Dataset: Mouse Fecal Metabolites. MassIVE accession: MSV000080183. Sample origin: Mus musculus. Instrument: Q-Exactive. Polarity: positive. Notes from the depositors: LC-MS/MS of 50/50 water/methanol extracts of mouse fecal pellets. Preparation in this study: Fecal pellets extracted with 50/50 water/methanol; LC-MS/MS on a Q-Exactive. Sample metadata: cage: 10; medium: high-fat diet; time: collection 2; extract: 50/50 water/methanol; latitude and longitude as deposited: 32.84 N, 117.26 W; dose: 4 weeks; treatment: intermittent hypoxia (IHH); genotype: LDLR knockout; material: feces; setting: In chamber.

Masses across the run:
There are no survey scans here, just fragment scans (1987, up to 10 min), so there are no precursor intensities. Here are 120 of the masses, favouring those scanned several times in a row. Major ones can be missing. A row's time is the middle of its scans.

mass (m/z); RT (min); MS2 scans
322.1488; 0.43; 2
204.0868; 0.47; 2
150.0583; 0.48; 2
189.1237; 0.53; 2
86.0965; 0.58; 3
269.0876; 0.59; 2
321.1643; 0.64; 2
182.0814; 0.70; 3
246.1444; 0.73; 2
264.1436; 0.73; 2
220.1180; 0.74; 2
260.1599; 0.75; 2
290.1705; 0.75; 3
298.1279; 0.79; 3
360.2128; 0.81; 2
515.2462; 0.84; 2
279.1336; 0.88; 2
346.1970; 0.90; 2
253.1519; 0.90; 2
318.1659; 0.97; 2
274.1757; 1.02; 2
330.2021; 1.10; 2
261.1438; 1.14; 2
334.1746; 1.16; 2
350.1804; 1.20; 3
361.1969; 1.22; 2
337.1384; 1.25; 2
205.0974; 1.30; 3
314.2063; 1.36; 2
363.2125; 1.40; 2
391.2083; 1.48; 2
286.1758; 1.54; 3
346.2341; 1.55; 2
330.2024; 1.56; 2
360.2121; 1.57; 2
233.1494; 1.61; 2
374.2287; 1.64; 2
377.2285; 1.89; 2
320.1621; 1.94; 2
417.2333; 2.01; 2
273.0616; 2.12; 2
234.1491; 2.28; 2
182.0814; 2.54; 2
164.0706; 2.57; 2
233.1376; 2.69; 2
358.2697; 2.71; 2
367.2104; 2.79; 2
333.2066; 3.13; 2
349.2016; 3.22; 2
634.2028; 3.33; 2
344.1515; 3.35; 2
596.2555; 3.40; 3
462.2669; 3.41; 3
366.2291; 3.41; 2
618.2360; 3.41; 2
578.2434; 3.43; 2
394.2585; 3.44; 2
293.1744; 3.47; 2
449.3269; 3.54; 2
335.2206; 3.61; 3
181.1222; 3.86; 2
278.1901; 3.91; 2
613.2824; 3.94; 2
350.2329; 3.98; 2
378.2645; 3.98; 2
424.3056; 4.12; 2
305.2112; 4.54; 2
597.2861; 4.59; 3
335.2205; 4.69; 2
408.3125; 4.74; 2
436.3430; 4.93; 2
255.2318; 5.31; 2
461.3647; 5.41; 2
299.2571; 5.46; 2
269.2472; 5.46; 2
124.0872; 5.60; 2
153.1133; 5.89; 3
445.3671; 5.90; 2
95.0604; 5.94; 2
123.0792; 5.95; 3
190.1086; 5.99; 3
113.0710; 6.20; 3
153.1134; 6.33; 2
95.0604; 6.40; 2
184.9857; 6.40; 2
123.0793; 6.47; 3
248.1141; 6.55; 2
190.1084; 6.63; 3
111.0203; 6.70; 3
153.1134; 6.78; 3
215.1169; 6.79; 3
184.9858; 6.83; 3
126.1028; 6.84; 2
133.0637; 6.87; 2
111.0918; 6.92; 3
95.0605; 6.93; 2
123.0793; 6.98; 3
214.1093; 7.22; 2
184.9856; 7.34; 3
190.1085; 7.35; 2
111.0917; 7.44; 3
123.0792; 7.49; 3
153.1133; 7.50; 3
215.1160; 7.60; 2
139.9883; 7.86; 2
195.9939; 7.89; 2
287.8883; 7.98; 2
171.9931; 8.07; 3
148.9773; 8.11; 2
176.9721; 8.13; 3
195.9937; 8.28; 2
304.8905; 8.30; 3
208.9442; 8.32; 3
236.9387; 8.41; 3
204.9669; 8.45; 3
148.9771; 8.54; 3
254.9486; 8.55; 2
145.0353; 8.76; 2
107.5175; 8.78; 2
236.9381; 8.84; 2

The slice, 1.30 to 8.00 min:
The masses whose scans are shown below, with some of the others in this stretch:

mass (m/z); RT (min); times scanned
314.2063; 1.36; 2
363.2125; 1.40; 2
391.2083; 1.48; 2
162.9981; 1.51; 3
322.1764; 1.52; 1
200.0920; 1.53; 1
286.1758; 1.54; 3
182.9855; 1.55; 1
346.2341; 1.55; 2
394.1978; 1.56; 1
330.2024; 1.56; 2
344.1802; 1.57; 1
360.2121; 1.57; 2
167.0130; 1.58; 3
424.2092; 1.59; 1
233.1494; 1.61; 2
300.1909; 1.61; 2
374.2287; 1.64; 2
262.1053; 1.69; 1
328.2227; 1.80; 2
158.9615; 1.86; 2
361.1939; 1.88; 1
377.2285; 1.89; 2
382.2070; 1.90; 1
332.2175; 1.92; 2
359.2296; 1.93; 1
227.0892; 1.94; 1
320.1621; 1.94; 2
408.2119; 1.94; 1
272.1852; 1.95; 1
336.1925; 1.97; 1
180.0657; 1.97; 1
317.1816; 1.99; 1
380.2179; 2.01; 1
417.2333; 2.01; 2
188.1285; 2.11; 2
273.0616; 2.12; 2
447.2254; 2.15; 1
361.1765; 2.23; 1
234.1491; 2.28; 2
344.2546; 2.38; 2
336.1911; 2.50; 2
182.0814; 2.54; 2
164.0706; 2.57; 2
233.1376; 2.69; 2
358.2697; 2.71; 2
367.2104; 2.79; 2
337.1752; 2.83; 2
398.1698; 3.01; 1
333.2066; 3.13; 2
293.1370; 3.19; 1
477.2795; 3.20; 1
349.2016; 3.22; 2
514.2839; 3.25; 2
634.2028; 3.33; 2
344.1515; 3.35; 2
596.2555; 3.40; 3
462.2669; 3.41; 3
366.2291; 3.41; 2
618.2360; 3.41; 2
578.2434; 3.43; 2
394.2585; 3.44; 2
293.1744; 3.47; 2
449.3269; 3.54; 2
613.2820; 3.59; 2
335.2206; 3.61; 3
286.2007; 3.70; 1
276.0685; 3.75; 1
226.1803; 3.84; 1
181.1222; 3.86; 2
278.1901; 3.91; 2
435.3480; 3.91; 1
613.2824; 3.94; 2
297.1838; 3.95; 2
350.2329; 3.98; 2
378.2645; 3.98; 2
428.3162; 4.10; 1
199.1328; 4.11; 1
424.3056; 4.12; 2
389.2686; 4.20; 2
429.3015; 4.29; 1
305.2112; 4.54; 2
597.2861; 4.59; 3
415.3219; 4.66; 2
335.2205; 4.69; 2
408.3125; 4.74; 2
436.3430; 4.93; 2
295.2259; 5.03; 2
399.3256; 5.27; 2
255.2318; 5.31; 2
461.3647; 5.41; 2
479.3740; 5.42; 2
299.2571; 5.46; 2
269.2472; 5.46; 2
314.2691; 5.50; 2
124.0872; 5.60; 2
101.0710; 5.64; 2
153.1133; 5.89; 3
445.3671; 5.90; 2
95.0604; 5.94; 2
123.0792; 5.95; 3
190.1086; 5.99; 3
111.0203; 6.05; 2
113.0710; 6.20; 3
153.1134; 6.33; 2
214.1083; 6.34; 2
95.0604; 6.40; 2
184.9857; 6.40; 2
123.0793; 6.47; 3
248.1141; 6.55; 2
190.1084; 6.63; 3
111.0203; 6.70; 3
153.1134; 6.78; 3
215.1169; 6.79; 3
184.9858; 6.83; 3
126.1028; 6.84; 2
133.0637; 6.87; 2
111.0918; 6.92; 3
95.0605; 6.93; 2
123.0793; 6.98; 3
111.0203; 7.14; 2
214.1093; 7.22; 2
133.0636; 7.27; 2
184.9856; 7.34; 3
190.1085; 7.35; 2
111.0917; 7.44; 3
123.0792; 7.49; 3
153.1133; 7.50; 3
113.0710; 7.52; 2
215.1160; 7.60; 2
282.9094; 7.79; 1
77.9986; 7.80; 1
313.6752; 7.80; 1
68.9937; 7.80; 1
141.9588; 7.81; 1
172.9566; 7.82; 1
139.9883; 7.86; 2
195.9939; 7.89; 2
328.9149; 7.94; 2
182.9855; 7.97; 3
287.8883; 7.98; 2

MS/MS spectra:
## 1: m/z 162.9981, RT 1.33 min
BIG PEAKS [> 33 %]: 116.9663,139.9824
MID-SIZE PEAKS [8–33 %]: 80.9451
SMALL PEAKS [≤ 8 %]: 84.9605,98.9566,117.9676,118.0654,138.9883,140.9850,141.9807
Likely inorganic or metal-containing ion. Estimated probability 0.80.

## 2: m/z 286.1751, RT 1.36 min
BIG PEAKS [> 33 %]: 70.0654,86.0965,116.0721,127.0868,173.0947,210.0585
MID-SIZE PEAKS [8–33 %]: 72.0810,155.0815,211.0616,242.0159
C13H24N3O4+; most likely C13H23N3O4 as [M+H]+. No structure assigned. Estimated probability 0.95.
Peak assignments: 70.0654 C4H8N+; 72.0810 C4H10N+; 86.0965 C5H12N+; 127.0868 C6H11N2O+; 155.0815 C7H11N2O2+; 173.0947 C10H11N3+•

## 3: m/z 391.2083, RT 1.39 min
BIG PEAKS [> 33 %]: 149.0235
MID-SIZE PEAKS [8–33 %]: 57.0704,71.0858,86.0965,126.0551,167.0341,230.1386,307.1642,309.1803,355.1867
C17H31N2O8+; most likely C17H30N2O8 as [M+H]+. No structure assigned. A better scan would help confirm this. Estimated probability 0.88.
Peak assignments: 57.0704 C4H9+; 71.0858 C5H11+; 86.0965 C5H12N+; 126.0551 C6H8NO2+; 149.0235 C8H5O3+; 167.0341 C8H7O4+; 230.1386 C11H20NO4+; 307.1642 C16H23N2O4+; 309.1803 C16H25N2O4+; 355.1867 C17H27N2O6+ (2 H2O lost)

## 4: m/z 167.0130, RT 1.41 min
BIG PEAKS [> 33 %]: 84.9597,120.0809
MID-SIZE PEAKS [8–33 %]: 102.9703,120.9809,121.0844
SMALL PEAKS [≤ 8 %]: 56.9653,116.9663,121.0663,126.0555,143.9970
Probably not a sample metabolite as such: calcium adduct ion, CaC5H7N2O2+. Estimated probability 0.86.

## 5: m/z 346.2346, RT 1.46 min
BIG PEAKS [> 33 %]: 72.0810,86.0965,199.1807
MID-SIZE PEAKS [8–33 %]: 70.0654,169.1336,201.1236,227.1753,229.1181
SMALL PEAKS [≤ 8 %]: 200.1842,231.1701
[M+H]+ of C16H31N3O5; a weak lead is Leu-Thr-Ile, CCC(C)C(NC(=O)C(NC(=O)C(N)CC(C)C)C(C)O)C(=O)O or something close to it. Estimated probability 0.51. Likely class: Polypeptides.
Peak assignments: 70.0654 C4H8N+; 72.0810 C4H10N+; 86.0965 C5H12N+; 169.1336 C9H17N2O+; 199.1807 C11H23N2O+; 201.1236 C9H17N2O3+; 227.1753 C12H23N2O2+; 229.1181 C10H17N2O4+; 231.1701 C11H23N2O3+

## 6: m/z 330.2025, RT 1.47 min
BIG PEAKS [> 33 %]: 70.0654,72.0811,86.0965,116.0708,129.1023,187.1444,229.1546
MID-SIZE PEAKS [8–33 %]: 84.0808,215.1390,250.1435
C15H28N3O5+; most likely C15H27N3O5 as [M+H]+. No structure assigned. Estimated probability 0.96. Likely class: Carboxylic acids and derivatives.
Structure candidates for C15H27N3O5 [M+H]+, most likely first: Thr-Ile-Pro, CCC(C)C(NC(=O)C(N)C(C)O)C(=O)N1CCCC1C(=O)O: 0.18; Thr-Pro-Ile, CCC(C)C(NC(=O)C1CCCN1C(=O)C(N)C(C)O)C(=O)O: 0.04; not listed: 0.78
Peak assignments: 70.0654 C4H8N+; 72.0811 C4H10N+; 84.0808 C5H10N+; 86.0965 C5H12N+; 116.0708 C5H10NO2+; 129.1023 C6H13N2O+; 187.1444 C9H19N2O2+; 215.1390 C10H19N2O3+; 229.1546 C11H21N2O3+; 250.1435 C14H20NO3+

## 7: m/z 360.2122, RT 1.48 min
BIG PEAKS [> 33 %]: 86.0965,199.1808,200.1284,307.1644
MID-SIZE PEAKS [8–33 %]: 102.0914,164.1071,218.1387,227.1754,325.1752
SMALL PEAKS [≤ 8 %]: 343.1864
[M+H]+ of C16H29N3O6; a weak lead is Leu-Leu-Asp, CC(C)CC(N)C(=O)NC(CC(C)C)C(=O)NC(CC(=O)O)C(=O)O or something close to it. Estimated probability 0.50.
Structure candidates for C16H29N3O6 [M+H]+, most likely first: Leu-Leu-Asp, CC(C)CC(N)C(=O)NC(CC(C)C)C(=O)NC(CC(=O)O)C(=O)O: 0.29; Leu-Ile-Asp, CCC(C)C(NC(=O)C(N)CC(C)C)C(=O)NC(CC(=O)O)C(=O)O: 0.07; Ile-Leu-Asp, CCC(C)C(N)C(=O)NC(CC(C)C)C(=O)NC(CC(=O)O)C(=O)O: 0.05; Ile-Ile-Asp, CCC(C)C(N)C(=O)NC(C(=O)NC(CC(=O)O)C(=O)O)C(C)CC: 0.05; not listed: 0.54
Peak assignments: 86.0965 C5H12N+; 102.0914 C5H12NO+; 164.1071 C10H14NO+; 199.1808 C11H23N2O+; 200.1284 C10H18NO3+; 218.1387 C10H20NO4+; 227.1754 C12H23N2O2+; 307.1644 C16H23N2O4+ (2 H2O + NH3 lost); 325.1752 C16H25N2O5+ (H2O + NH3 lost); 343.1864 C16H27N2O6+ (NH3 lost)

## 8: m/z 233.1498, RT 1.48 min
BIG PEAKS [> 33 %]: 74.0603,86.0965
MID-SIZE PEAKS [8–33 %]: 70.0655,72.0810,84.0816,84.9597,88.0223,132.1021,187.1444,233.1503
C10H21N2O4+; most likely C10H20N2O4 as [M+H]+. No structure assigned. Estimated probability 0.96. Likely class: Carboxylic acids and derivatives.
Structure candidates for C10H20N2O4 [M+H]+, most likely first: Threonylleucine, CC(C)CC(NC(=O)C(N)C(C)O)C(=O)O: 0.07; Thr-Ile, CCC(C)C(NC(=O)C(N)C(C)O)C(=O)O: 0.06; not listed: 0.87
Peak assignments: 70.0655 C4H8N+; 72.0810 C4H10N+; 74.0603 C3H8NO+; 84.0816 C5H10N+; 86.0965 C5H12N+; 132.1021 C6H14NO2+; 187.1444 C9H19N2O2+ (CH2O2 lost); 233.1503 precursor

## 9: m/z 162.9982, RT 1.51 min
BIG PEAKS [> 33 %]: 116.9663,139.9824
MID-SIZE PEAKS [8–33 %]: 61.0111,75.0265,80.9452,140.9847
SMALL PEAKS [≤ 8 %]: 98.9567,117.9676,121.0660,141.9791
Likely inorganic or metal-containing ion. Estimated probability 0.80.

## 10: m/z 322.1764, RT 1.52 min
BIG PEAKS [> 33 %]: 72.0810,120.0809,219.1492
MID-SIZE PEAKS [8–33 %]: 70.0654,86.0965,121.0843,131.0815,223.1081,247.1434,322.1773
[M+H]+ of C16H23N3O4; probably Val-Phe-Gly, CC(C)C(N)C(=O)NC(Cc1ccccc1)C(=O)NCC(=O)O or a near isomer. Estimated probability 0.71. Likely class: Polypeptides.
Peak assignments: 70.0654 C4H8N+; 72.0810 C4H10N+; 86.0965 C5H12N+; 120.0809 C8H10N+; 131.0815 C5H11N2O2+; 219.1492 C13H19N2O+; 223.1081 C11H15N2O3+ (C5H9NO lost); 247.1434 C14H19N2O2+ (C2H5NO2 lost); 322.1773 precursor

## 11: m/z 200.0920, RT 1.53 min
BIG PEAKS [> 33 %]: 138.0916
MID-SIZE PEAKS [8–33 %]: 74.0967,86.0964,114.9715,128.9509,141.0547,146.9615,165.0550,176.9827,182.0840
Ion formula probably C9H14NO4+. This ion alone may not settle the call. Estimated probability 0.83.
Peak assignments: 86.0964 C5H12N+; 138.0916 C8H12NO+ (CH2O3 lost); 141.0547 C7H9O3+ (C2H5NO lost); 165.0550 C9H9O3+ (H2O + NH3 lost)

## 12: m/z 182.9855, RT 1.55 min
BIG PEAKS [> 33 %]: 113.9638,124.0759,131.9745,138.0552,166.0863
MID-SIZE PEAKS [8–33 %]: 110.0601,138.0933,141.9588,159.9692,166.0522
Probably not a sample metabolite as such: iron adduct ion, FeC5H7N2O2+. Estimated probability 0.95.

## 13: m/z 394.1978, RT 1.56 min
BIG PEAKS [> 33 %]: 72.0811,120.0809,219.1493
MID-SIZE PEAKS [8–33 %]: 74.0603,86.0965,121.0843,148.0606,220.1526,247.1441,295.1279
[M+H]+ of C19H27N3O6; a weak lead is Val-Phe-Glu, CC(C)C(N)C(=O)NC(Cc1ccccc1)C(=O)NC(CCC(=O)O)C(=O)O or something close to it. Estimated probability 0.54.
Peak assignments: 72.0811 C4H10N+; 74.0603 C3H8NO+; 86.0965 C5H12N+; 120.0809 C8H10N+; 148.0606 C5H10NO4+; 219.1493 C13H19N2O+; 247.1441 C14H19N2O2+; 295.1279 C14H19N2O5+ (C5H9NO lost)

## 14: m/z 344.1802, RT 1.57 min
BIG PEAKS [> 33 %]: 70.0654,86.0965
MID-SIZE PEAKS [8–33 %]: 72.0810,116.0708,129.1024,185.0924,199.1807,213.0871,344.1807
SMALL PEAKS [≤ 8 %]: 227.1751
[M+H]+ of C15H25N3O6; a weak lead is Asp-Pro-Ile, CCC(C)C(NC(=O)C1CCCN1C(=O)C(N)CC(=O)O)C(=O)O or something close to it. Estimated probability 0.52.
Structure candidates for C15H25N3O6 [M+H]+, most likely first: Asp-Pro-Ile, CCC(C)C(NC(=O)C1CCCN1C(=O)C(N)CC(=O)O)C(=O)O: 0.23; Asp-Pro-Leu, CC(C)CC(NC(=O)C1CCCN1C(=O)C(N)CC(=O)O)C(=O)O: 0.16; not listed: 0.61
Peak assignments: 70.0654 C4H8N+; 72.0810 C4H10N+; 86.0965 C5H12N+; 116.0708 C5H10NO2+; 129.1024 C6H13N2O+; 185.0924 C8H13N2O3+; 199.1807 C11H23N2O+; 213.0871 C9H13N2O4+; 227.1751 C12H23N2O2+; 344.1807 precursor

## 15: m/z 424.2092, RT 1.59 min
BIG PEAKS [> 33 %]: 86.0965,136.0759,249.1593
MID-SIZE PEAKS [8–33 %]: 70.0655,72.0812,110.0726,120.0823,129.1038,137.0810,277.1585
[M+H]+ of C20H29N3O7; a weak lead is Tyr-Leu-Glu, CC(C)CC(NC(=O)C(N)Cc1ccc(O)cc1)C(=O)NC(CCC(=O)O)C(=O)O or something close to it. Estimated probability 0.52.
Structure candidates for C20H29N3O7 [M+H]+, most likely first: Tyr-Leu-Glu, CC(C)CC(NC(=O)C(N)Cc1ccc(O)cc1)C(=O)NC(CCC(=O)O)C(=O)O: 0.10; Leu-Tyr-Glu, CC(C)CC(N)C(=O)NC(Cc1ccc(O)cc1)C(=O)NC(CCC(=O)O)C(=O)O: 0.04; Tyr-Ile-Glu, CCC(C)C(NC(=O)C(N)Cc1ccc(O)cc1)C(=O)NC(CCC(=O)O)C(=O)O: 0.04; not listed: 0.82
Peak assignments: 70.0655 C4H8N+; 72.0812 C4H10N+; 86.0965 C5H12N+; 136.0759 C8H10NO+; 249.1593 C14H21N2O2+; 277.1585 C18H19N3+•

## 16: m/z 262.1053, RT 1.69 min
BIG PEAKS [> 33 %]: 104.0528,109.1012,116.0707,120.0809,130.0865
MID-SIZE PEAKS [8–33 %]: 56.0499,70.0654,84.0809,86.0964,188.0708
Ion formula probably C12H17NNaO4+. This ion alone may not settle the call. Estimated probability 0.88.
Peak assignments: 56.0499 C3H6N+; 70.0654 C4H8N+; 84.0809 C5H10N+; 86.0964 C5H12N+; 109.1012 C8H13+; 116.0707 C5H10NO2+; 120.0809 C8H10N+; 130.0865 C6H12NO2+; 188.0708 C11H10NO2+

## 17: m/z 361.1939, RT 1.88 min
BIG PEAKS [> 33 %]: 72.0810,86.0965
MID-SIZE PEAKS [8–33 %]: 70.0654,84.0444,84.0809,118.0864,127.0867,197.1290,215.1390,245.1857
By mass alone: 118.0864 C5H12NO2+, 86.0965 C5H12N+, 84.0809 C5H10N+, 84.0444 C4H6NO+, 72.0810 C4H10N+, 70.0654 C4H8N+. Often a marker: 86.0965 (leucine or isoleucine immonium), 84.0809 (lysine or pipecolate immonium), 70.0654 (proline immonium); isomers are possible.

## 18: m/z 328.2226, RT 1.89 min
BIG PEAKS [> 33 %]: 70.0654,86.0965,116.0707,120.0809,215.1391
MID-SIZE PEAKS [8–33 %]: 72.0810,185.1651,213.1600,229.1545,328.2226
C16H30N3O4+; most likely C16H29N3O4 as [M+H]+. No structure assigned. Estimated probability 1.00.
Structure candidates for C16H29N3O4 [M+H]+, most likely first: Ile-Val-Pro, CCC(C)C(N)C(=O)NC(C(=O)N1CCCC1C(=O)O)C(C)C: 0.09; Ile-Pro-Val, CCC(C)C(N)C(=O)N1CCCC1C(=O)NC(C(=O)O)C(C)C: 0.07; Val-Ile-Pro, CCC(C)C(NC(=O)C(N)C(C)C)C(=O)N1CCCC1C(=O)O: 0.03; not listed: 0.81
Peak assignments: 70.0654 C4H8N+; 72.0810 C4H10N+; 86.0965 C5H12N+; 116.0707 C5H10NO2+; 120.0809 C8H10N+; 185.1651 C10H21N2O+; 213.1600 C11H21N2O2+; 215.1391 C10H19N2O3+; 229.1545 C11H21N2O3+ (C5H9NO lost); 328.2226 precursor

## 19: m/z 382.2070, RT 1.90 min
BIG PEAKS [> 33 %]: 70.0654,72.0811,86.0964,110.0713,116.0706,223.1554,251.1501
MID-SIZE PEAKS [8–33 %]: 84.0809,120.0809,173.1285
By mass alone: 120.0809 C8H10N+, 116.0706 C5H10NO2+, 86.0964 C5H12N+, 84.0809 C5H10N+, 72.0811 C4H10N+, 70.0654 C4H8N+. Often a marker: 120.0809 (phenylalanine immonium), 86.0964 (leucine or isoleucine immonium), 84.0809 (lysine or pipecolate immonium); isomers are possible.

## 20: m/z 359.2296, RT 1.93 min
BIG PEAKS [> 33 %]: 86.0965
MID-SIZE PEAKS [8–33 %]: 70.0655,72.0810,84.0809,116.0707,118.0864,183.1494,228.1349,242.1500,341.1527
[M+H]+ of C16H30N4O5; a weak lead is Ile-Gln-Val, CCC(C)C(N)C(=O)NC(CCC(N)=O)C(=O)NC(C(=O)O)C(C)C or something close to it. Estimated probability 0.52. Likely class: Carboxylic acids and derivatives.
Structure candidates for C16H30N4O5 [M+H]+, most likely first: Ile-Gln-Val, CCC(C)C(N)C(=O)NC(CCC(N)=O)C(=O)NC(C(=O)O)C(C)C: 0.38; Leu-Gln-Val, CC(C)CC(N)C(=O)NC(CCC(N)=O)C(=O)NC(C(=O)O)C(C)C: 0.11; not listed: 0.51
Peak assignments: 70.0655 C4H8N+; 72.0810 C4H10N+; 84.0809 C5H10N+; 86.0965 C5H12N+; 116.0707 C5H10NO2+; 118.0864 C5H12NO2+; 183.1494 C10H19N2O+; 228.1349 C10H18N3O3+; 242.1500 C11H20N3O3+

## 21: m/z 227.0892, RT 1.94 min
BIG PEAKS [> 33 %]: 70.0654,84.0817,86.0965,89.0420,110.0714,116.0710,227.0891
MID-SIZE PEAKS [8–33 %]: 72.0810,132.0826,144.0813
By mass alone: 116.0710 C5H10NO2+, 72.0810 C4H10N+, 70.0654 C4H8N+. Often a marker: 70.0654 (proline immonium); isomers are possible.

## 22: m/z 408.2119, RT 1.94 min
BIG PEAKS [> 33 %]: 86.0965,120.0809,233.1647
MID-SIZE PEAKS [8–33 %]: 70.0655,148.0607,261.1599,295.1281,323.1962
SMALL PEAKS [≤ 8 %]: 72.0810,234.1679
C20H30N3O6+; most likely C20H29N3O6 as [M+H]+. No structure assigned. Estimated probability 0.99. Likely class: Polypeptides.
Structure candidates for C20H29N3O6 [M+H]+, most likely first: Ile-Phe-Glu, CCC(C)C(N)C(=O)NC(Cc1ccccc1)C(=O)NC(CCC(=O)O)C(=O)O: 0.17; Leu-Phe-Glu, CC(C)CC(N)C(=O)NC(Cc1ccccc1)C(=O)NC(CCC(=O)O)C(=O)O: 0.12; not listed: 0.71
Peak assignments: 70.0655 C4H8N+; 72.0810 C4H10N+; 86.0965 C5H12N+; 120.0809 C8H10N+; 148.0607 C5H10NO4+; 233.1647 C14H21N2O+; 261.1599 C15H21N2O2+; 295.1281 C14H19N2O5+; 323.1962 C17H27N2O4+ (C3H3NO2 lost)

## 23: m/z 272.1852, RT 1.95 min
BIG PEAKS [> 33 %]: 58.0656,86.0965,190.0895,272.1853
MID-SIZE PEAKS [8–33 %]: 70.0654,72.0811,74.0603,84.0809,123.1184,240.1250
Ion formula probably C14H26NO4+. Estimated probability 0.53.
Structure candidates for C14H25NO4 [M+H]+, most likely first: CC1(C)CC(OC(=O)CCCC(=O)O)CC(C)(C)N1: 0.25; COC(=O)CCC(=O)OC1CC(C)(C)NC(C)(C)C1: 0.04; not listed: 0.71
Peak assignments: 58.0656 C3H8N+; 70.0654 C4H8N+; 72.0811 C4H10N+; 74.0603 C3H8NO+; 84.0809 C5H10N+; 86.0965 C5H12N+; 272.1853 precursor

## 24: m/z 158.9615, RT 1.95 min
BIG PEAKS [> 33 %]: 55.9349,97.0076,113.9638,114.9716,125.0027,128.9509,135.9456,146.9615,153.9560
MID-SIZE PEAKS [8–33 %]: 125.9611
Likely salt cluster ion. Estimated probability 0.80.

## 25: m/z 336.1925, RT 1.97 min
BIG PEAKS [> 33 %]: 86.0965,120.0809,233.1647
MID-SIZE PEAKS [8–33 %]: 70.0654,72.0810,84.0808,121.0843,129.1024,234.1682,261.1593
[M+H]+ of C17H25N3O4; a weak lead is Leu-Phe-Gly, CC(C)CC(N)C(=O)NC(Cc1ccccc1)C(=O)NCC(=O)O or something close to it. Estimated probability 0.52. Likely class: Polypeptides.
Structure candidates for C17H25N3O4 [M+H]+, most likely first: Leu-Phe-Gly, CC(C)CC(N)C(=O)NC(Cc1ccccc1)C(=O)NCC(=O)O: 0.38; Ile-Phe-Gly, CCC(C)C(N)C(=O)NC(Cc1ccccc1)C(=O)NCC(=O)O: 0.07; not listed: 0.55
Peak assignments: 70.0654 C4H8N+; 72.0810 C4H10N+; 84.0808 C5H10N+; 86.0965 C5H12N+; 120.0809 C8H10N+; 129.1024 C6H13N2O+; 233.1647 C14H21N2O+; 261.1593 C15H21N2O2+ (C2H5NO2 lost)

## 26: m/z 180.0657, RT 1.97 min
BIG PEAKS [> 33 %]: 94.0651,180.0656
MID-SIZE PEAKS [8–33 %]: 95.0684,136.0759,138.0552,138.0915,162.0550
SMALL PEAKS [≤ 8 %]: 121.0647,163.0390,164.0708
[M+H]+ of C9H9NO3, probably 4-Acetamidobenzoic acid, CC(=O)Nc1ccc(C(=O)O)cc1. Estimated probability 0.88. Likely class: Benzene and substituted derivatives.
Structure candidates for C9H9NO3 [M+H]+, most likely first: 4-Acetamidobenzoic acid, CC(=O)Nc1ccc(C(=O)O)cc1: 0.88; not listed: 0.12
Peak assignments: 94.0651 C6H8N+ (C3H2O3 lost); 136.0759 C8H10NO+ (CO2 lost); 138.0552 C7H8NO2+ (C2H2O lost); 162.0550 C9H8NO2+ (H2O lost); 163.0390 C9H7O3+ (NH3 lost); 180.0656 precursor

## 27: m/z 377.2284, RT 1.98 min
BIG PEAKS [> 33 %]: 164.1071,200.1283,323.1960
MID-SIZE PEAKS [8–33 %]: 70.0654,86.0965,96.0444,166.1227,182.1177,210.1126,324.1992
C17H33N2O7+; most likely C17H32N2O7 as [M+H]+. No structure assigned. Estimated probability 0.90. Likely class: Carboxylic acids and derivatives.
Peak assignments: 70.0654 C4H8N+; 86.0965 C5H12N+; 96.0444 C5H6NO+; 164.1071 C10H14NO+; 166.1227 C10H16NO+; 182.1177 C10H16NO2+; 200.1283 C10H18NO3+; 323.1960 C17H27N2O4+ (3 H2O lost)

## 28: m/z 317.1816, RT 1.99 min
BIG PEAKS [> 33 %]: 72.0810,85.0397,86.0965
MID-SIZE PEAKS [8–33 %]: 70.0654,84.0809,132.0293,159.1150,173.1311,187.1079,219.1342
Ion formula probably C13H25N4O5+. Estimated probability 0.54.
Peak assignments: 70.0654 C4H8N+; 72.0810 C4H10N+; 84.0809 C5H10N+; 85.0397 C3H5N2O+; 86.0965 C5H12N+; 132.0293 C4H6NO4+; 187.1079 C8H15N2O3+; 219.1342 C9H19N2O4+ (C4H6N2O lost)

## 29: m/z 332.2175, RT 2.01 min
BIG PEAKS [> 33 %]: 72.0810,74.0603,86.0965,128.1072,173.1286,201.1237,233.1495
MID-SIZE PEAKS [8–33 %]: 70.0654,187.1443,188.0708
C15H30N3O5+; most likely C15H29N3O5 as [M+H]+. No structure assigned. Estimated probability 0.97.
Structure candidates for C15H29N3O5 [M+H]+, most likely first: Leu-Thr-Val, CC(C)CC(N)C(=O)NC(C(=O)NC(C(=O)O)C(C)C)C(C)O: 0.07; Val-Thr-Leu, CC(C)CC(NC(=O)C(NC(=O)C(N)C(C)C)C(C)O)C(=O)O: 0.07; not listed: 0.86
Peak assignments: 70.0654 C4H8N+; 72.0810 C4H10N+; 74.0603 C3H8NO+; 86.0965 C5H12N+; 128.1072 C7H14NO+; 173.1286 C8H17N2O2+; 187.1443 C9H19N2O2+; 201.1237 C9H17N2O3+; 233.1495 C10H21N2O4+ (C5H9NO lost)

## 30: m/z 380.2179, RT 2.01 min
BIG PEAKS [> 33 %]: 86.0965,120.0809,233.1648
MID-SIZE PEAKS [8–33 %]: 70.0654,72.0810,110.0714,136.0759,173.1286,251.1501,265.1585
C19H30N3O5+; most likely C19H29N3O5 as [M+H]+. No structure assigned. Estimated probability 0.97.
Structure candidates for C19H29N3O5 [M+H]+, most likely first: Ile-Phe-Thr, CCC(C)C(N)C(=O)NC(Cc1ccccc1)C(=O)NC(C(=O)O)C(C)O: 0.11; Leu-Phe-Thr, CC(C)CC(N)C(=O)NC(Cc1ccccc1)C(=O)NC(C(=O)O)C(C)O: 0.10; not listed: 0.79
Peak assignments: 70.0654 C4H8N+; 72.0810 C4H10N+; 86.0965 C5H12N+; 110.0714 C5H8N3+; 120.0809 C8H10N+; 136.0759 C8H10NO+; 173.1286 C8H17N2O2+; 233.1648 C14H21N2O+; 251.1501 C14H21NO3+•; 265.1585 C17H19N3+•

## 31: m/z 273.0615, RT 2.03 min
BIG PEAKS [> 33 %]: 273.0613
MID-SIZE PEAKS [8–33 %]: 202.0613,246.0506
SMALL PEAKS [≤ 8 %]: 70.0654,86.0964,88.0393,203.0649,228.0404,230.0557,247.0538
Likely metal adduct ion. Estimated probability 0.66.

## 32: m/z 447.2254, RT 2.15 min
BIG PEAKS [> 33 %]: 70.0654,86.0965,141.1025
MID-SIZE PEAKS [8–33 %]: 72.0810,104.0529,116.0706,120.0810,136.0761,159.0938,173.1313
[M+H]+ of C22H30N4O6; a weak lead is CCC(C)C(N)C(=O)NC(Cc1c[nH]c2ccccc12)C(=O)NC(CCC(=O)O)C(=O)O or something close to it. Estimated probability 0.52. Likely class: Polypeptides.
Structure candidates for C22H30N4O6 [M+H]+, most likely first: CCC(C)C(N)C(=O)NC(Cc1c[nH]c2ccccc12)C(=O)NC(CCC(=O)O)C(=O)O: 0.32; CC(C)CC(N)C(=O)NC(Cc1c[nH]c2ccccc12)C(=O)NC(CCC(=O)O)C(=O)O: 0.05; not listed: 0.63
Peak assignments: 70.0654 C4H8N+; 72.0810 C4H10N+; 86.0965 C5H12N+; 116.0706 C5H10NO2+; 120.0810 C8H10N+; 136.0761 C8H10NO+; 141.1025 C7H13N2O+

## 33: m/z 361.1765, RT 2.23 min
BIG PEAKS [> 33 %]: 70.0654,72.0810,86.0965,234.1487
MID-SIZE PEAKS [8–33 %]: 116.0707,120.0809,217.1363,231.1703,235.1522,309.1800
By mass alone: 120.0809 C8H10N+, 116.0707 C5H10NO2+, 86.0965 C5H12N+, 72.0810 C4H10N+, 70.0654 C4H8N+. Often a marker: 120.0809 (phenylalanine immonium), 86.0965 (leucine or isoleucine immonium), 70.0654 (proline immonium); isomers are possible.

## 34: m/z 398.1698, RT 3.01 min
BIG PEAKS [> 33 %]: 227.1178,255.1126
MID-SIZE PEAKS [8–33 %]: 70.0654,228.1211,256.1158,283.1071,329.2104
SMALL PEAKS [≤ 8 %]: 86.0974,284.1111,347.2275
C21H24N3O5+; most likely C21H23N3O5 as [M+H]+. No structure assigned. Estimated probability 0.93.
Peak assignments: 70.0654 C4H8N+; 86.0974 C5H12N+; 227.1178 C14H15N2O+; 255.1126 C15H15N2O2+; 283.1071 C16H15N2O3+

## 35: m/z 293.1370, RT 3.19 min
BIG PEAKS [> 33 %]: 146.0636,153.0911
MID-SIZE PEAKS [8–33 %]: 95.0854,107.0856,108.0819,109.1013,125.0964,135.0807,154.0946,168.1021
The ion is C16H21O5+. Estimated probability 0.99.
Peak assignments: 95.0854 C7H11+; 107.0856 C8H11+; 109.1013 C8H13+; 125.0964 C8H13O+; 135.0807 C9H11O+; 153.0911 C9H13O2+

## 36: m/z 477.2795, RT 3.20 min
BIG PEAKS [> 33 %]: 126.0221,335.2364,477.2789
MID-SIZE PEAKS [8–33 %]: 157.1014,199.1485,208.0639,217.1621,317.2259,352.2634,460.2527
Precursor ion composition C26H41N2O4S+; no structure assigned.
Peak assignments: 126.0221 C2H8NO3S+; 157.1014 C12H13+; 199.1485 C15H19+; 208.0639 C7H14NO4S+; 217.1621 C12H25OS+; 352.2634 C24H34NO+; 460.2527 C26H38NO4S+ (NH3 lost); 477.2789 precursor

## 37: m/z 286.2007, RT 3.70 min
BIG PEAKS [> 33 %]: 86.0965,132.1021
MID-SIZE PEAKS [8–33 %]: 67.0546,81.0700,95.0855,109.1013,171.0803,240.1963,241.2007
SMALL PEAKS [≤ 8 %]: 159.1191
The ion is C15H28NO4+. Estimated probability 1.00. Likely class: Carboxylic acids and derivatives.
Peak assignments: 67.0546 C5H7+; 81.0700 C6H9+; 86.0965 C5H12N+; 95.0855 C7H11+; 109.1013 C8H13+; 132.1021 C6H14NO2+; 240.1963 C14H26NO2+ (CH2O2 lost)

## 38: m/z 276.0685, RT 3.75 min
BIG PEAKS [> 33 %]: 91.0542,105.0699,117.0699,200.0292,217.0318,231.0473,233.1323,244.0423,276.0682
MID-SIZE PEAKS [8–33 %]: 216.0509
The ion is C14H14NO3S+. Estimated probability 0.90.
Peak assignments: 91.0542 C7H7+; 105.0699 C8H9+; 117.0699 C9H9+; 200.0292 C12H8OS+•; 217.0318 C12H9O2S+ (C2H5NO lost); 231.0473 C13H11O2S+ (CH3NO lost); 244.0423 C13H10NO2S+ (CH4O lost); 276.0682 precursor

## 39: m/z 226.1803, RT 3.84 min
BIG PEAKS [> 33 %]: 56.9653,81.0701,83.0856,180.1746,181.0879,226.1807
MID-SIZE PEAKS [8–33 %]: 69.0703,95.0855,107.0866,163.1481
The ion is C13H24NO2+. Estimated probability 1.00.
Peak assignments: 69.0703 C5H9+; 81.0701 C6H9+; 83.0856 C6H11+; 95.0855 C7H11+; 107.0866 C8H11+; 163.1481 C12H19+ (CH5NO2 lost); 180.1746 C12H22N+ (CH2O2 lost); 226.1807 precursor

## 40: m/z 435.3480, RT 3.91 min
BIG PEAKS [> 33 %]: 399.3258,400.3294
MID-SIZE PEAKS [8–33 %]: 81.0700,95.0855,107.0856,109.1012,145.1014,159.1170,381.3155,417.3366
Putatively Latimerol (C27H48O5, [M+H-H2O]+): CC(CCCC(CO)CO)C1CCC2C3C(O)CC4CC(O)CCC4(C)C3CC(O)C12C The spectrum does not separate it from 5beta-Bufol (CC(CCCC(C)(O)CO)C1CCC2C3C(O)CC4CC(O)CCC4(C)C3CC(O)C12C). Compound class: Lipids and lipid-like molecules / Steroids and steroid derivatives.
Peak assignments: 95.0855 C7H11+; 107.0856 C8H11+; 109.1012 C8H13+; 145.1014 C11H13+; 159.1170 C12H15+; 381.3155 C27H41O+ (3 H2O lost); 399.3258 C27H43O2+ (2 H2O lost); 417.3366 C27H45O3+ (H2O lost)

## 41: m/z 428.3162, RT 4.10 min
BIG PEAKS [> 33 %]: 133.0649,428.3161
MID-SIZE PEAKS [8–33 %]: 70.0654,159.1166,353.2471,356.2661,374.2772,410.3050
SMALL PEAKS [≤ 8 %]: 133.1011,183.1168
Level 4: C27H42NO3+.
Peak assignments: 70.0654 C4H8N+; 133.0649 C9H9O+; 133.1011 C10H13+; 159.1166 C12H15+; 183.1168 C14H15+; 353.2471 C24H33O2+ (C3H9NO lost); 410.3050 C27H40NO2+ (H2O lost); 428.3161 precursor

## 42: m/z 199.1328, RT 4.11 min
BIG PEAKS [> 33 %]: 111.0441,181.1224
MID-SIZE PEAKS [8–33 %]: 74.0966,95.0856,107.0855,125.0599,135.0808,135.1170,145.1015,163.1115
The ion is C11H19O3+. Estimated probability 1.00.
Peak assignments: 95.0856 C7H11+; 107.0855 C8H11+ (C3H8O3 lost); 111.0441 C6H7O2+ (C5H12O lost); 125.0599 C7H9O2+ (C4H10O lost); 135.0808 C9H11O+; 135.1170 C10H15+ (CH2O2 + H2O lost); 145.1015 C11H13+ (3 H2O lost); 163.1115 C11H15O+ (2 H2O lost); 181.1224 C11H17O2+ (H2O lost)

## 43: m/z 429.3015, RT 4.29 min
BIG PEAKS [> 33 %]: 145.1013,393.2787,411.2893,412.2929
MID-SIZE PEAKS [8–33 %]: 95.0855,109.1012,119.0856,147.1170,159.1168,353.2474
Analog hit: Gitoxigenin | CC12CCC(O)CC1CCC1C2CCC2(C)C(C3=CC(=O)OC3)C(O)CC12O | [M+H-H2O]+ | delta +56.0626 | +C4H8. Ion formula C27H41O4+. The formula is firmer than the structure.
Peak assignments: 95.0855 C7H11+; 109.1012 C8H13+; 119.0856 C9H11+; 145.1013 C11H13+; 147.1170 C11H15+; 159.1168 C12H15+; 393.2787 C27H37O2+ (2 H2O lost); 411.2893 C27H39O3+ (H2O lost)

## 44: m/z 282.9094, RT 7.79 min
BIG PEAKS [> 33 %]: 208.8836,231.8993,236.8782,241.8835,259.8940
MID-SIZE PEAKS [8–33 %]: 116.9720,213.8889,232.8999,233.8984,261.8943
Likely inorganic or metal-containing ion. Estimated probability 0.80.

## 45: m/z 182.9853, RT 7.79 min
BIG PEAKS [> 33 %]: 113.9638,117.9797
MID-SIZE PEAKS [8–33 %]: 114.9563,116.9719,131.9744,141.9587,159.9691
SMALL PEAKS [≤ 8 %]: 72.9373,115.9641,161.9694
Likely inorganic or metal-containing ion. Estimated probability 0.80.

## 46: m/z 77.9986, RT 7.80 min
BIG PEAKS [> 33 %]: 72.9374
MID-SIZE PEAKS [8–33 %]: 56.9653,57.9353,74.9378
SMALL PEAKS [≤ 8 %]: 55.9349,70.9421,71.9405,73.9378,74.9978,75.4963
Likely inorganic or metal-containing ion. Estimated probability 0.80.

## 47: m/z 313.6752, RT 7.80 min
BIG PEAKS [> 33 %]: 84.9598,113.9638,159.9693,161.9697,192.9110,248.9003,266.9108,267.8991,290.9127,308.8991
Likely inorganic or metal-containing ion. Estimated probability 0.80.

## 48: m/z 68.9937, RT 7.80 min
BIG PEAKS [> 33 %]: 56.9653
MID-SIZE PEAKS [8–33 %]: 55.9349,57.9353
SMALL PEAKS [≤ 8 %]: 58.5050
Likely inorganic or metal-containing ion. Estimated probability 0.80.

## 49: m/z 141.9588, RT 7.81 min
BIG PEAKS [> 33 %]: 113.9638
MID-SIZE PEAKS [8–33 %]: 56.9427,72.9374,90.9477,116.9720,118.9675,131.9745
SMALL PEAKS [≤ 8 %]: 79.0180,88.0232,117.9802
Likely inorganic or metal-containing ion. Estimated probability 0.80.

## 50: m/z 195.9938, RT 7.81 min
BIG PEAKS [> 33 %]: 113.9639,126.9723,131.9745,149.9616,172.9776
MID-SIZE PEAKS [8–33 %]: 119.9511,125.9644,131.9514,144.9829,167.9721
Likely inorganic or metal-containing ion. Estimated probability 0.80.

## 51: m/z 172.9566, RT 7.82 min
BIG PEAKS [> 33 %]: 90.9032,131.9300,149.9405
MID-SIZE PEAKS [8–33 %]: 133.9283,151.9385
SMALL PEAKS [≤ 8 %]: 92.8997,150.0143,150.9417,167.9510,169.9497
Likely inorganic or metal-containing ion. Estimated probability 0.80.

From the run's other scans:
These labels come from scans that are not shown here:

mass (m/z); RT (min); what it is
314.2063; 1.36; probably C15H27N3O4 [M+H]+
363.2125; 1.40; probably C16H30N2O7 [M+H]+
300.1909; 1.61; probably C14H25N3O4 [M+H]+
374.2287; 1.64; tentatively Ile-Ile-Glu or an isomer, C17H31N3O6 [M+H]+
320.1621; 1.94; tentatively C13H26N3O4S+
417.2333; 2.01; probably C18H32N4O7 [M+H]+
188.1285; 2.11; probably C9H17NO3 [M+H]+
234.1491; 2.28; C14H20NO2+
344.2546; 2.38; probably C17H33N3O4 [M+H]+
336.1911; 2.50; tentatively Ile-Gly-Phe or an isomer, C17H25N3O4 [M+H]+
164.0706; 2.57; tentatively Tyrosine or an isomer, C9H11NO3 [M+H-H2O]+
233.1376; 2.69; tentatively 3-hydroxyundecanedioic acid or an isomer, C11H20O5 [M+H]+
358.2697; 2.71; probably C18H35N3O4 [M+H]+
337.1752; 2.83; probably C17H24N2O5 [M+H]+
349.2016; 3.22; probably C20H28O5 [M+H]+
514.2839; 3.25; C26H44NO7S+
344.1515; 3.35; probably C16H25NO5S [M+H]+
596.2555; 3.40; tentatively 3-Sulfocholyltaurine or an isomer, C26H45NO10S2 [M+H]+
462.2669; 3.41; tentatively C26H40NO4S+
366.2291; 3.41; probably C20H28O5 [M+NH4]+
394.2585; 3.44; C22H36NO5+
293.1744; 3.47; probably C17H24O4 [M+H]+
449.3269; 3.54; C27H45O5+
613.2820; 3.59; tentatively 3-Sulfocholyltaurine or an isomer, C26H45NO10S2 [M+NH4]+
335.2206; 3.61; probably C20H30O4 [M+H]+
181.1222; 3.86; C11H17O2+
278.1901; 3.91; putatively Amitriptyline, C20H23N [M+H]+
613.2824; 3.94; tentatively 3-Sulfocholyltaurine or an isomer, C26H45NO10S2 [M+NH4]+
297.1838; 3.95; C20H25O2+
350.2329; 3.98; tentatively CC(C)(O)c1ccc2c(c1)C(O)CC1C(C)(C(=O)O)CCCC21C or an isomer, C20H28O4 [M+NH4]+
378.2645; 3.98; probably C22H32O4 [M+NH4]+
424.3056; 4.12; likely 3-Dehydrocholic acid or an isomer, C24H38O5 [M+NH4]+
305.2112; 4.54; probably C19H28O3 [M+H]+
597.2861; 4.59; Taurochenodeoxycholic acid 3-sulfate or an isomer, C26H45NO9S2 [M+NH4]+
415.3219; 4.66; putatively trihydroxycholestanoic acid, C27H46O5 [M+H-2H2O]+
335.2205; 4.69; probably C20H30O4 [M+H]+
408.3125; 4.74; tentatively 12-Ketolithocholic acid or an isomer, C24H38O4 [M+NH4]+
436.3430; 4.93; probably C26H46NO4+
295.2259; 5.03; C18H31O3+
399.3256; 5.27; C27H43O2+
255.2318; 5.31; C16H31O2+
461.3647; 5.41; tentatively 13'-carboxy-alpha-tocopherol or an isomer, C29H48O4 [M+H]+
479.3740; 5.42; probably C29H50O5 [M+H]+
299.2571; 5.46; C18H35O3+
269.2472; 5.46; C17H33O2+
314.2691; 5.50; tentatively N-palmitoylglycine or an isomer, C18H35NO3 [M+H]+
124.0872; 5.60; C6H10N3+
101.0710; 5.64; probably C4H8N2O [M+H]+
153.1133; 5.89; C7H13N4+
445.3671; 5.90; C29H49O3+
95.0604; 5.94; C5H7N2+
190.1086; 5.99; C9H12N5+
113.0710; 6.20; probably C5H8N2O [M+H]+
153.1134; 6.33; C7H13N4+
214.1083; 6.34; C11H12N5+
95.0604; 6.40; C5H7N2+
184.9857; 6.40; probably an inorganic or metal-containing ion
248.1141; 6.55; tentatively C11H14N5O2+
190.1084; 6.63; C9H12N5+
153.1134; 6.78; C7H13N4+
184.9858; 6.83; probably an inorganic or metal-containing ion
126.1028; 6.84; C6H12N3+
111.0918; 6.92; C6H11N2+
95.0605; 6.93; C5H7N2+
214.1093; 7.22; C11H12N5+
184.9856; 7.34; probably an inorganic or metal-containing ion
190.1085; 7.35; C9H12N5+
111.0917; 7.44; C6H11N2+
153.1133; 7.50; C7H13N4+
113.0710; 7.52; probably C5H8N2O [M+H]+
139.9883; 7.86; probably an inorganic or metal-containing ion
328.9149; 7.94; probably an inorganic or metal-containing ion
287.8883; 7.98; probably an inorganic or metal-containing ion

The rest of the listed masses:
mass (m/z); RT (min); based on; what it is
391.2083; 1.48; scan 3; probably C17H30N2O8 [M+H]+
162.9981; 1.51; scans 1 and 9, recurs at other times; probably an inorganic or metal-containing ion (perhaps background, or a peak's tail)
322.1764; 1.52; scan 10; likely Val-Phe-Gly or an isomer, C16H23N3O4 [M+H]+
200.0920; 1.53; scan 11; tentatively C9H14NO4+
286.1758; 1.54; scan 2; probably C13H23N3O4 [M+H]+
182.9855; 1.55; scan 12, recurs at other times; probably an iron adduct ion (perhaps background, or a peak's tail)
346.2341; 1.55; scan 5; tentatively Leu-Thr-Ile or an isomer, C16H31N3O5 [M+H]+
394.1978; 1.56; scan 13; tentatively Val-Phe-Glu or an isomer, C19H27N3O6 [M+H]+
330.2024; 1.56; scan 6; probably C15H27N3O5 [M+H]+
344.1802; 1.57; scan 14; tentatively Asp-Pro-Ile or an isomer, C15H25N3O6 [M+H]+
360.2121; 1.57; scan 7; tentatively Leu-Leu-Asp or an isomer, C16H29N3O6 [M+H]+
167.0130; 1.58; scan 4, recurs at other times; probably a calcium adduct ion (perhaps background, or a peak's tail)
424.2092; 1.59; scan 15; tentatively Tyr-Leu-Glu or an isomer, C20H29N3O7 [M+H]+
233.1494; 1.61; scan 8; probably C10H20N2O4 [M+H]+
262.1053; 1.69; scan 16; tentatively C12H17NNaO4+
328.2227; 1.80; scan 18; probably C16H29N3O4 [M+H]+
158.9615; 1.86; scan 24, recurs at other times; probably a salt cluster ion (perhaps background, or a peak's tail)
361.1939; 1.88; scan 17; unlabelled
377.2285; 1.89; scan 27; probably C17H32N2O7 [M+H]+
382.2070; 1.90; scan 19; unlabelled
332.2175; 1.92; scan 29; probably C15H29N3O5 [M+H]+
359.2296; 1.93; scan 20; tentatively Ile-Gln-Val or an isomer, C16H30N4O5 [M+H]+
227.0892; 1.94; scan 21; unlabelled
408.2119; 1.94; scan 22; probably C20H29N3O6 [M+H]+
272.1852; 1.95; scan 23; tentatively C14H26NO4+
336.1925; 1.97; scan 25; tentatively Leu-Phe-Gly or an isomer, C17H25N3O4 [M+H]+
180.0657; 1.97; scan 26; likely 4-Acetamidobenzoic acid, C9H9NO3 [M+H]+
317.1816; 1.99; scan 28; tentatively C13H25N4O5+
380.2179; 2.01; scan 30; probably C19H29N3O5 [M+H]+
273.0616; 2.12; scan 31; probably a metal adduct ion
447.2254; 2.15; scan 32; tentatively CCC(C)C(N)C(=O)NC(Cc1c[nH]c2ccccc12)C(=O)NC(CCC(=O)O)C(=O)O or an isomer, C22H30N4O6 [M+H]+
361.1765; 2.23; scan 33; unlabelled
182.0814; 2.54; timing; probably [M+H]+ of the molecule that gives 164.0706 (tentatively Tyrosine or an isomer)
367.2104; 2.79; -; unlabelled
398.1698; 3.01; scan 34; probably C21H23N3O5 [M+H]+
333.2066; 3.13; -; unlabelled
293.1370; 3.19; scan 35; C16H21O5+
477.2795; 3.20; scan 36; C26H41N2O4S+
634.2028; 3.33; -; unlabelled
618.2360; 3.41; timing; probably [M+Na]+ of the molecule that gives 596.2555 (tentatively 3-Sulfocholyltaurine or an isomer)
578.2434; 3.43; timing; probably [M+H-H2O]+ of the molecule that gives 596.2555 (tentatively 3-Sulfocholyltaurine or an isomer)
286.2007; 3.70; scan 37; C15H28NO4+
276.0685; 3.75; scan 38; C14H14NO3S+
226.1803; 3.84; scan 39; C13H24NO2+
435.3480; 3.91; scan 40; putatively Latimerol or an isomer, C27H48O5 [M+H-H2O]+
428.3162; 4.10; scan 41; C27H42NO3+
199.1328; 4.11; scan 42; C11H19O3+
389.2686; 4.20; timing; probably [M+H-H2O]+ of the molecule that gives 424.3056 (likely 3-Dehydrocholic acid or an isomer)
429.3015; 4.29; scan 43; C27H41O4+
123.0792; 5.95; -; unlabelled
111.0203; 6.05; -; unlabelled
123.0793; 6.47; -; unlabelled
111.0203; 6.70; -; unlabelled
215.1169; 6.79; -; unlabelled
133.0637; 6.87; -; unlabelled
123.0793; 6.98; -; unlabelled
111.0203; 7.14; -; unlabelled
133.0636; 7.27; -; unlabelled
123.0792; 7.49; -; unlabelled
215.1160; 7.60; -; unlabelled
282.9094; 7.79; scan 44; probably an inorganic or metal-containing ion
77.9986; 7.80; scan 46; probably an inorganic or metal-containing ion
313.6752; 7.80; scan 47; probably an inorganic or metal-containing ion
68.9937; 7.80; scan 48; probably an inorganic or metal-containing ion
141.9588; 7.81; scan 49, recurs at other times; probably an inorganic or metal-containing ion (perhaps background, or a peak's tail)
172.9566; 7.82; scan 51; probably an inorganic or metal-containing ion
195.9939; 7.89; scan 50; probably an inorganic or metal-containing ion
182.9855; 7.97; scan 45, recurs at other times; probably an inorganic or metal-containing ion (perhaps background, or a peak's tail)

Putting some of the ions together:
- At 2.57 min, 2 masses probably come from one molecule, tentatively Tyrosine or an isomer (C9H11NO3): 164.0706 [M+H-H2O]+ and 182.0814 [M+H]+.
- At 3.40 min, 3 masses probably come from one molecule, tentatively 3-Sulfocholyltaurine or an isomer (C26H45NO10S2): 596.2555 [M+H]+, 618.2360 [M+Na]+ and 578.2434 [M+H-H2O]+.
- At 4.12 min, 2 masses probably come from one molecule, likely 3-Dehydrocholic acid or an isomer (C24H38O5): 424.3056 [M+NH4]+ and 389.2686 [M+H-H2O]+.